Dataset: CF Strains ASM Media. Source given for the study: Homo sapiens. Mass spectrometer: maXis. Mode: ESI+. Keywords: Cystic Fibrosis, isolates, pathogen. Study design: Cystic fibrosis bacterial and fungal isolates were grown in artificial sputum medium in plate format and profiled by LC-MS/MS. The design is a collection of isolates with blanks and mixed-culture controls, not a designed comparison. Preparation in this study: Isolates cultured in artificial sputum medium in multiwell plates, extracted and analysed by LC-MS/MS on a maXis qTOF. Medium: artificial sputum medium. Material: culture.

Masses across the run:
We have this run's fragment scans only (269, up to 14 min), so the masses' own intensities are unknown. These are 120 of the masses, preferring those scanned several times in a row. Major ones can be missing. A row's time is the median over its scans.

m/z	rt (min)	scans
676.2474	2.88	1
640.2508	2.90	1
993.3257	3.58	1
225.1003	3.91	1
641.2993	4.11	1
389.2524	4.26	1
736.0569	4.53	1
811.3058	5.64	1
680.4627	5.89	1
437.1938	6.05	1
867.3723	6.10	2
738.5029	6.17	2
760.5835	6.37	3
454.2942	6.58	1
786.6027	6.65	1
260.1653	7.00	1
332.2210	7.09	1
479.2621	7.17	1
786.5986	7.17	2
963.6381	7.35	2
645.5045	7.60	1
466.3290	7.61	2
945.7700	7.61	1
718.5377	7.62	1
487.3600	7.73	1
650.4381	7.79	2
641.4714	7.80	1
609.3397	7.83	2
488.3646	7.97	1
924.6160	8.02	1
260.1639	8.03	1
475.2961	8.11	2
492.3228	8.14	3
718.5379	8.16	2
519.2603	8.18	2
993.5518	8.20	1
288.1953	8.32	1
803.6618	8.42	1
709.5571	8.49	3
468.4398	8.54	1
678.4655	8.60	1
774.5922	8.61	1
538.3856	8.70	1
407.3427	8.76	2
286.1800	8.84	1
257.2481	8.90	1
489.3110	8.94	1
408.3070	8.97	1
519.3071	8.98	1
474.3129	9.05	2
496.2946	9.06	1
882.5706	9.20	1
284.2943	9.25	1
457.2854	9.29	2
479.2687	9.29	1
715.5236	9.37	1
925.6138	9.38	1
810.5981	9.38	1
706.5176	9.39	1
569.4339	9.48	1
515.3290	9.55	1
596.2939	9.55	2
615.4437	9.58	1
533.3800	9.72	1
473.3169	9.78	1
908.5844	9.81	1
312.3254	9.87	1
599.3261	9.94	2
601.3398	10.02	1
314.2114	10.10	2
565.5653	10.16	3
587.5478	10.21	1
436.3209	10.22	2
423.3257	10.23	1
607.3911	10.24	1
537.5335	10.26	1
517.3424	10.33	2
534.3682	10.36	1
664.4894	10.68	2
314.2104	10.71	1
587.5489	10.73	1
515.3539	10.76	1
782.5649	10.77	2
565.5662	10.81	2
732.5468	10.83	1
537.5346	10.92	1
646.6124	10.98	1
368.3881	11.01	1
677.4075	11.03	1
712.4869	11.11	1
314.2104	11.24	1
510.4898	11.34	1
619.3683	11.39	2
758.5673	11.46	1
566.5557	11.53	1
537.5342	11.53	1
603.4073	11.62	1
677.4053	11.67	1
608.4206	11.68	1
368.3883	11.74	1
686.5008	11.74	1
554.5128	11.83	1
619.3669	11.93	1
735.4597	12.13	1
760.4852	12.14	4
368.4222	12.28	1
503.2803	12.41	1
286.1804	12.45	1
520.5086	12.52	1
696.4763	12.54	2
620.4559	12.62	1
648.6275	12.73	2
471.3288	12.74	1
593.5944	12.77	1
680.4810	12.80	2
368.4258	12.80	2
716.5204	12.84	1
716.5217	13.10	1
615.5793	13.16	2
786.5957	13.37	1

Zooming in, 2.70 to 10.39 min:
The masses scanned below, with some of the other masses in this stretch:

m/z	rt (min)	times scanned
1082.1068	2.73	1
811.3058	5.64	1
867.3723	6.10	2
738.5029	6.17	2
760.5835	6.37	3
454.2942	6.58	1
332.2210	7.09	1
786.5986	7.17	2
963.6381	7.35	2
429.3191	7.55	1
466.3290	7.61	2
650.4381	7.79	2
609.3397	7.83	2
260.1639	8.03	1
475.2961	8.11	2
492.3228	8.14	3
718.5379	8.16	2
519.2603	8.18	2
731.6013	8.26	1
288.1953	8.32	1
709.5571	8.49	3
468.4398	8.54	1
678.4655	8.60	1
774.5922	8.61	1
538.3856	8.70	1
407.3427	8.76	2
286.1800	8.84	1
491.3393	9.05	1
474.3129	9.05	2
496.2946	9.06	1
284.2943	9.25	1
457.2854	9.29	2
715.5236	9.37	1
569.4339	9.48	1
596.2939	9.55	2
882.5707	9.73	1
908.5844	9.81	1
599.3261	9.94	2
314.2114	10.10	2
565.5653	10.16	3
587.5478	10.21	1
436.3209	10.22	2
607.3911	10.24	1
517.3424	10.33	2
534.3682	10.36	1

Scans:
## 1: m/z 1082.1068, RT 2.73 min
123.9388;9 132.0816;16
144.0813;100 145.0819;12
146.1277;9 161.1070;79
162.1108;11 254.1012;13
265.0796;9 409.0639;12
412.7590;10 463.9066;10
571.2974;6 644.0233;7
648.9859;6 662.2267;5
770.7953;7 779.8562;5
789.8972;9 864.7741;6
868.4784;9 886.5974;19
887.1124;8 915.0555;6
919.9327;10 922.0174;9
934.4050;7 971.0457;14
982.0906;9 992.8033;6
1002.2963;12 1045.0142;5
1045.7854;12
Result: Fragments with one fitting formula: 146.1277 C6H16N3O+, 144.0813 C10H10N+, 132.0816 C9H10N+. No formula scored well. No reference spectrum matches.

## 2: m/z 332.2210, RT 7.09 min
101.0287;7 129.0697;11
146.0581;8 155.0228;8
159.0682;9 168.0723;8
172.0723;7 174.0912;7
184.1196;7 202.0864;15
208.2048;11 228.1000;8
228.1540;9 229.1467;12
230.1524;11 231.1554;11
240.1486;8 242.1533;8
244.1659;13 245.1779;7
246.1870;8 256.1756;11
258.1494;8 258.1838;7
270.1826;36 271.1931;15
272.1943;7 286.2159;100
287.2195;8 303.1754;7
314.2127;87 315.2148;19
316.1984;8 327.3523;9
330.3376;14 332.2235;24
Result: Tentative composition C20H30NO3+. Estimated probability 0.87.
Peak formulas, by exact mass: 129.0697: C10H9+ | 174.0912: C11H12NO+ (loss of C9H18O2) | 202.0864: C12H12NO2+ (loss of C8H18O) | 208.2048: C14H26N+ (loss of C6H4O3) | 230.1524: C15H20NO+ (loss of C5H10O2) | 242.1533: C16H20NO+ (loss of C4H10O2) | 246.1870: C16H24NO+ (loss of C4H6O2) | 258.1494: C16H20NO2+ (loss of C4H10O) | 258.1838: C17H24NO+ (loss of C3H6O2) | 286.2159: C19H28NO+ (loss of CH2O2) | 314.2127: C20H28NO2+ (loss of H2O) | 332.2235: precursor

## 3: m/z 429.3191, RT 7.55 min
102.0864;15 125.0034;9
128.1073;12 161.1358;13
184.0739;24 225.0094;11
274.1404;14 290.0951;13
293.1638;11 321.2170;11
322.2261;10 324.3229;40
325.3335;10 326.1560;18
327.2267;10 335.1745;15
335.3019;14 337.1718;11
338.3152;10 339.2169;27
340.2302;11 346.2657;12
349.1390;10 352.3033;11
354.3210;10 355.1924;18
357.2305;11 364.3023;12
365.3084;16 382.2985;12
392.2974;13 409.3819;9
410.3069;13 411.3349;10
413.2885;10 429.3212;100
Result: No formula scored well. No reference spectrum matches.

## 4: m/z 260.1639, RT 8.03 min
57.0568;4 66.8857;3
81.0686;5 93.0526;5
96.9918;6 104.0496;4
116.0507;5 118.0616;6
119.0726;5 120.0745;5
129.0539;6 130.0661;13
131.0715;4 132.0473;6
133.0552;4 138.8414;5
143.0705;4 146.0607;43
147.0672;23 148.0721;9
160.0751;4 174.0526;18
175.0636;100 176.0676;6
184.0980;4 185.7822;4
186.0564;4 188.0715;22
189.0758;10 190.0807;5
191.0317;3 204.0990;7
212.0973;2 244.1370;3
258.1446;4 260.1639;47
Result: Tentatively 2-heptyl-3-hydroxy-4(1H)-Quinolone, CCCCCCCc1nc2ccccc2c(O)c1O or a related isomer (C16H21NO2, [M+H]+). Estimated probability 0.55. Class: Quinolines and derivatives.
Peak formulas, by exact mass: 81.0686: C6H9+ (loss of C10H13NO2) | 104.0496: C7H6N+ (loss of C9H16O2) | 116.0507: C8H6N+ (loss of C8H16O2) | 130.0661: C9H8N+ (loss of C7H14O2) | 146.0607: C9H8NO+ (loss of C7H14O) | 188.0715: C11H10NO2+ (loss of C5H12) | 260.1639: precursor
Possible structures for C16H21NO2 [M+H]+ (probability): 2-heptyl-3-hydroxy-4(1H)-Quinolone, CCCCCCCc1nc2ccccc2c(O)c1O (0.38) | something else (0.62)

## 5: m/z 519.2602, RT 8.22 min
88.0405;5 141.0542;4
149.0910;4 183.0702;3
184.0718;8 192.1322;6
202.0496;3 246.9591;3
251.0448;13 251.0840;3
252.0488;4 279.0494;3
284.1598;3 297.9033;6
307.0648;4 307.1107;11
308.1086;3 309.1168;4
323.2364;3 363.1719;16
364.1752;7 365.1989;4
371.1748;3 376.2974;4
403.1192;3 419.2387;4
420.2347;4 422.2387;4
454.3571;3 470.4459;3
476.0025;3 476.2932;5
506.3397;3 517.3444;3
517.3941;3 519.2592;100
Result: Fragments with one fitting formula: 149.0910 C5H13N2O3+, 88.0405 C3H6NO2+. No formula scored well. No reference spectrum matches.

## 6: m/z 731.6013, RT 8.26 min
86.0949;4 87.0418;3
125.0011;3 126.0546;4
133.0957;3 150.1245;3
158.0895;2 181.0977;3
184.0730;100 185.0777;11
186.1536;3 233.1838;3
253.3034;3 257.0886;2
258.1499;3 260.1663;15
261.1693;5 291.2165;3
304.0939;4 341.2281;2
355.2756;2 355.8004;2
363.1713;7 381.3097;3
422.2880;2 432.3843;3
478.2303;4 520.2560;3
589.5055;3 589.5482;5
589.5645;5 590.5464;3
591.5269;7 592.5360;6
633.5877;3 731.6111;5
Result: Tentative composition C41H84N2O6P+. Estimated probability 0.89.
Peak formulas, by exact mass: 126.0546: C6H8NO2+ | 184.0730: C5H15NO4P+ | 260.1663: C16H22NO2+ | 731.6111: precursor

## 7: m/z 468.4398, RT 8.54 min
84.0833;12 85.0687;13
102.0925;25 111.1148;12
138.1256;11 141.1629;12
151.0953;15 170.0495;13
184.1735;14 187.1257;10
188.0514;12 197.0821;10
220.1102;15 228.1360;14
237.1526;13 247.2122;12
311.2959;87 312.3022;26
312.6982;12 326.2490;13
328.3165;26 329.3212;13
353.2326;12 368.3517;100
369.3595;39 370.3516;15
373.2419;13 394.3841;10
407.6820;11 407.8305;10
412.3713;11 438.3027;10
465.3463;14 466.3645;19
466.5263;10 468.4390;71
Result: Tentative composition C29H58NO3+.

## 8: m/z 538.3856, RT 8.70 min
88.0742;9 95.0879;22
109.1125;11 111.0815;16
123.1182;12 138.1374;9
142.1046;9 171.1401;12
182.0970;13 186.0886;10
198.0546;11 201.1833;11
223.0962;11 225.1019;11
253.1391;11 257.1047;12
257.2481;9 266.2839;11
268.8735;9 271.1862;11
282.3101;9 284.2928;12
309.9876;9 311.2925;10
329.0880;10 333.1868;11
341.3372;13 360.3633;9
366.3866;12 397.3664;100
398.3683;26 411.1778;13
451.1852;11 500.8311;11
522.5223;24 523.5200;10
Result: Level 3: LPE 22:0 | C27H56NO7P | [M+H]+. Branching and the place of the chain on the backbone are not determined.
Peak formulas, by exact mass: 111.0815: C7H11O+ | 123.1182: C9H15+ | 182.0970: C13H12N+ | 186.0886: C5H17NO4P+ | 201.1833: C12H25O2+ | 223.0962: C12H15O4+ | 257.2481: C16H33O2+ | 266.2839: C18H36N+ | 284.2928: C18H38NO+ | 311.2925: C20H39O2+ | 360.3633: C25H46N+ | 397.3664: C25H49O3+ (loss of C2H8NO4P)

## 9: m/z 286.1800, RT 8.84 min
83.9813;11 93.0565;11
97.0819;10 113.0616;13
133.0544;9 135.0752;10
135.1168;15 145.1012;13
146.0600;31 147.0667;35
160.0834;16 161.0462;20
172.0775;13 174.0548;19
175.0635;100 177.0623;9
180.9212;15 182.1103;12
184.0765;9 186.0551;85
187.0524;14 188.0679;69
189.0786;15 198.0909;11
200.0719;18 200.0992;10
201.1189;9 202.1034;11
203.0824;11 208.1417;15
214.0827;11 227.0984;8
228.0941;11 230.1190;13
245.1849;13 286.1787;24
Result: Ion C18H24NO2+, likely [M+H]+ of C18H23NO2; structure open. Estimated probability 0.84.
Peak formulas, by exact mass: 135.1168: C10H15+ (loss of C8H9NO2) | 145.1012: C11H13+ (loss of C7H11NO2) | 146.0600: C9H8NO+ (loss of C9H16O) | 174.0548: C10H8NO2+ (loss of C8H16) | 184.0765: C12H10NO+ (loss of C6H14O) | 186.0551: C11H8NO2+ (loss of C7H16) | 198.0909: C13H12NO+ (loss of C5H12O) | 200.0719: C12H10NO2+ (loss of C6H14) | 230.1190: C14H16NO2+ (loss of C4H8) | 286.1787: precursor
Possible structures for C18H23NO2 [M+H]+ (probability): 1-hydroxy-2-(non-1-en-1-yl)quinolin-4-one, CCCCCCCC=Cc1cc(=O)c2ccccc2n1O (0.21) | something else (0.79)

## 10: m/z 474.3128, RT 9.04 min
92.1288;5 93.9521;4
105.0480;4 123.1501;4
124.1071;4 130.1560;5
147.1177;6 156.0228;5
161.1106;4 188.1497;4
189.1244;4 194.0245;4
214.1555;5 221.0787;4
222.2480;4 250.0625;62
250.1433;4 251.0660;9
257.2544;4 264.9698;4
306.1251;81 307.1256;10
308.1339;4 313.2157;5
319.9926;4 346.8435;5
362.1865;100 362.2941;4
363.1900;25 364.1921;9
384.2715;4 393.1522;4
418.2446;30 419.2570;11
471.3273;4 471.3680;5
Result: Tentative composition C28H45NO3P+. Estimated probability 0.72. Class: Benzene and substituted derivatives.
Peak formulas, by exact mass: 147.1177: C11H15+ | 250.0625: C12H13NO3P+ | 306.1251: C16H21NO3P+ (loss of C12H24) | 362.1865: C20H29NO3P+ (loss of C8H16) | 384.2715: C28H34N+
Possible structures for C28H44NO3P [M+H]+ (probability): CC(C)(C)c1ccc(OP(N)(=O)Oc2ccc(C(C)(C)C)cc2C(C)(C)C)c(C(C)(C)C)c1 (in silico) (0.18) | something else (0.82)

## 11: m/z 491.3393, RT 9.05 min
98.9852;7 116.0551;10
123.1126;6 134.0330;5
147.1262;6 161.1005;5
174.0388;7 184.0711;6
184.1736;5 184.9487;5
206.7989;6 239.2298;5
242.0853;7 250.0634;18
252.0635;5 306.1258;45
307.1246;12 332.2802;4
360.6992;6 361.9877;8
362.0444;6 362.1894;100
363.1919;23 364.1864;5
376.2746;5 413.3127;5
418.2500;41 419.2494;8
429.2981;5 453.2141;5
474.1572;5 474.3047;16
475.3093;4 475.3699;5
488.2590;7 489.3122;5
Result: Tentative composition C28H48N2O3P+. Another ion of the same compound would help confirm this. Estimated probability 0.69.
Peak formulas, by exact mass: 306.1258: C16H21NO3P+ (loss of C12H27N) | 362.1894: C20H29NO3P+ (loss of C8H19N) | 418.2500: C24H37NO3P+ (loss of C4H11N) | 419.2494: C23H36N2O3P+ (loss of C5H12)

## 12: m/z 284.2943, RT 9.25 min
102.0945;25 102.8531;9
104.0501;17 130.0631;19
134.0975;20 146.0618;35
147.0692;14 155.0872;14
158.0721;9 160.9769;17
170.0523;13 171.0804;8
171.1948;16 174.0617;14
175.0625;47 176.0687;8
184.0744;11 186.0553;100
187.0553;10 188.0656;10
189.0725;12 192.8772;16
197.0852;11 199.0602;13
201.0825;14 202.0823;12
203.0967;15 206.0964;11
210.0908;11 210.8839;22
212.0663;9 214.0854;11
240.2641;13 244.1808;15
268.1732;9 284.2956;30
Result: Tentative composition C18H38NO+. Some main peaks are unassigned, so the spectrum may be mixed.

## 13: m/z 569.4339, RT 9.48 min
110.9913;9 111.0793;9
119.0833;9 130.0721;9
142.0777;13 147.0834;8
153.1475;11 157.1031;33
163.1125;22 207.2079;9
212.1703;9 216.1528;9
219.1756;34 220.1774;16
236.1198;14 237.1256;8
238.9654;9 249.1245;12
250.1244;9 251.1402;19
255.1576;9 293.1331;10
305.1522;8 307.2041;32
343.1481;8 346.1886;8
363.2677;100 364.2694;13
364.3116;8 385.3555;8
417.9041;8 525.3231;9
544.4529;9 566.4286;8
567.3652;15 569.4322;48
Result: Tentatively Irganox 1076, CCCCCCCCCCCCCCCCCCOC(=O)CCc1cc(C(C)(C)C)c(O)c(C(C)(C)C)c1 or a related isomer (C35H62O3, [M+K]+). Estimated probability 0.58.
Peak formulas, by exact mass: 111.0793: C7H11O+ | 163.1125: C11H15O+ | 219.1756: C15H23O+ | 249.1245: C13H22KO2+ | 251.1402: C13H24KO2+ | 363.2677: C21H40KO2+ | 569.4322: precursor
Possible structures for C35H62O3 [M+K]+ (probability): Irganox 1076, CCCCCCCCCCCCCCCCCCOC(=O)CCc1cc(C(C)(C)C)c(O)c(C(C)(C)C)c1 (0.22) | something else (0.78)

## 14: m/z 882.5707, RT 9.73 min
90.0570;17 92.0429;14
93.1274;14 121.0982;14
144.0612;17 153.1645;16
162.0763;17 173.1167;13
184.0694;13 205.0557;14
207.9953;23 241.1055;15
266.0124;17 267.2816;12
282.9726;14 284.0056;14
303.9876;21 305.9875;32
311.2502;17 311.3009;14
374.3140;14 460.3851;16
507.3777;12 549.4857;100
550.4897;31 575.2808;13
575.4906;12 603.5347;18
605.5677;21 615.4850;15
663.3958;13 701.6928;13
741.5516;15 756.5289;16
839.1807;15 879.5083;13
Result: Mass differences fit C2H8NO4P to 741.5516. Fragments with one fitting formula: 153.1645 C11H21+. No formula scored well. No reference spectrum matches.

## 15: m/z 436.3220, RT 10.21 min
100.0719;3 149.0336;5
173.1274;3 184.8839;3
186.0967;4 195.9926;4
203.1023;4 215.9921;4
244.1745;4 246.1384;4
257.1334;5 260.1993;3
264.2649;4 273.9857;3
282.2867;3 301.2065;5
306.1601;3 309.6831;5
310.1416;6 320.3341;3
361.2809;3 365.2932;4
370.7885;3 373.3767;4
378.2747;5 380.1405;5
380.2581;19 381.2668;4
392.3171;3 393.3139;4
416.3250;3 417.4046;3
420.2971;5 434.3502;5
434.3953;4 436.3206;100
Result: Mass differences fit HNCO to 393.3139, C4H8 to 380.2581. No formula scored well. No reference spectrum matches.

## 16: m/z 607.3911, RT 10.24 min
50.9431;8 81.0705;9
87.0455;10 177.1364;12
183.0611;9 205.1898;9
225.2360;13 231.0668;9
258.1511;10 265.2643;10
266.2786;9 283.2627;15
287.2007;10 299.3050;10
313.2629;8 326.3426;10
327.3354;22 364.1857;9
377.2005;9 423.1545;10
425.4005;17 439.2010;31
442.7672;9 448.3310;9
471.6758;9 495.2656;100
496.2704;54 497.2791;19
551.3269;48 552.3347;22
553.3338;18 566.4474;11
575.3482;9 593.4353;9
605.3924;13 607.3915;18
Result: Mass differences fit C4H8 to 551.3269. Fragments with one fitting formula: 81.0705 C6H9+. No formula scored well. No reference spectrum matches.

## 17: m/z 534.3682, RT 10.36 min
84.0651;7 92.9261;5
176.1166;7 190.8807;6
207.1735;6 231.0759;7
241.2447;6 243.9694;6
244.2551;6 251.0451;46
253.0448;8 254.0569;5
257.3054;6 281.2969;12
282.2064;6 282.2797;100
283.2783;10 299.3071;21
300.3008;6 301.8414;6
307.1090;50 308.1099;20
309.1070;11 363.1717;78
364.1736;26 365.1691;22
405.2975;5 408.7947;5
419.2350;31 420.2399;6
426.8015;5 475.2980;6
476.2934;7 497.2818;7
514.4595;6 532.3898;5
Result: Tentative composition C31H53NO4P+. A better scan would help confirm this. Estimated probability 0.73.
Peak formulas, by exact mass: 207.1735: C14H23O+ | 251.0451: C12H12O4P+ | 254.0569: C11H13NO4P+ | 282.2797: C18H36NO+ | 307.1090: C16H20O4P+ | 363.1717: C20H28O4P+ (loss of C11H25N) | 419.2350: C24H36O4P+ (loss of C7H17N) | 475.2980: C28H44O4P+ (loss of C3H9N) | 476.2934: C27H43NO4P+ (loss of C4H10)

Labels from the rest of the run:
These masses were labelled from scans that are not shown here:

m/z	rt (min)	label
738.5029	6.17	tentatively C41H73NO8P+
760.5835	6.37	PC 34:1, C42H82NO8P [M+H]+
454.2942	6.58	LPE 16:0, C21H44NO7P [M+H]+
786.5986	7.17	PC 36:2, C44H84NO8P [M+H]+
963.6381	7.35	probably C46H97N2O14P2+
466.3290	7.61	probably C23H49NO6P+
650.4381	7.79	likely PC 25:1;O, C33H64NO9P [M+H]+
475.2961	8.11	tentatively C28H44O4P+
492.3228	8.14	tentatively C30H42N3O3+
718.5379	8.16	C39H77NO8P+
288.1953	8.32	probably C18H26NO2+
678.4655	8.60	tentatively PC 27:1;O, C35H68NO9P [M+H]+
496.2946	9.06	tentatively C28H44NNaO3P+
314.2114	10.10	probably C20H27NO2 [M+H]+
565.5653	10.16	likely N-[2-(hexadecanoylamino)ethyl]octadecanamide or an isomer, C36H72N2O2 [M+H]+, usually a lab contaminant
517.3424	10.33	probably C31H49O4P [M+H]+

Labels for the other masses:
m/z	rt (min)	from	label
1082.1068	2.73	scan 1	unknown
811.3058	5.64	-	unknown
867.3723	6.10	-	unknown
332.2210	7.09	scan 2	tentatively C20H30NO3+
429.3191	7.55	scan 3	unknown
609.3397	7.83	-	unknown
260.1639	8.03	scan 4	tentatively 2-heptyl-3-hydroxy-4(1H)-Quinolone or an isomer, C16H21NO2 [M+H]+
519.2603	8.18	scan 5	unknown
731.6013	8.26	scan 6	tentatively C41H84N2O6P+
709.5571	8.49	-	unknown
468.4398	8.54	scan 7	tentatively C29H58NO3+
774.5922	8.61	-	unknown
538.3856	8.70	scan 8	LPE 22:0, C27H56NO7P [M+H]+
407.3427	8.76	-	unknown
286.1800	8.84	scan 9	probably C18H23NO2 [M+H]+
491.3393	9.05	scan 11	tentatively C28H48N2O3P+
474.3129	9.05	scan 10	tentatively C28H45NO3P+
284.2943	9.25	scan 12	tentatively C18H38NO+ (the spectrum may be mixed)
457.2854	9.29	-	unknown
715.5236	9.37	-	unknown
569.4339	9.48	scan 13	tentatively Irganox 1076 or an isomer, C35H62O3 [M+K]+, usually a lab contaminant
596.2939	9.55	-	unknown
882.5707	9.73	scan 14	unknown
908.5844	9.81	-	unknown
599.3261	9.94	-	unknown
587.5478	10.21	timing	probably [M+Na]+ of the molecule that gives 565.5653 (likely N-[2-(hexadecanoylamino)ethyl]octadecanamide or an isomer), usually a lab contaminant
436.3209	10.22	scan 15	unknown
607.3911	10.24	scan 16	unknown
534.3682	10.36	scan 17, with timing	probably [M+NH4]+ of the molecule that gives 517.3424 (C31H49O4P)

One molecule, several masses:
- At 10.16 min, 2 masses probably come from one molecule, likely N-[2-(hexadecanoylamino)ethyl]octadecanamide or an isomer (C36H72N2O2), usually a lab contaminant: 565.5653 [M+H]+ and 587.5478 [M+Na]+.
- At 10.33 min, 2 masses probably come from one molecule, C31H49O4P: 517.3424 [M+H]+ and 534.3682 [M+NH4]+.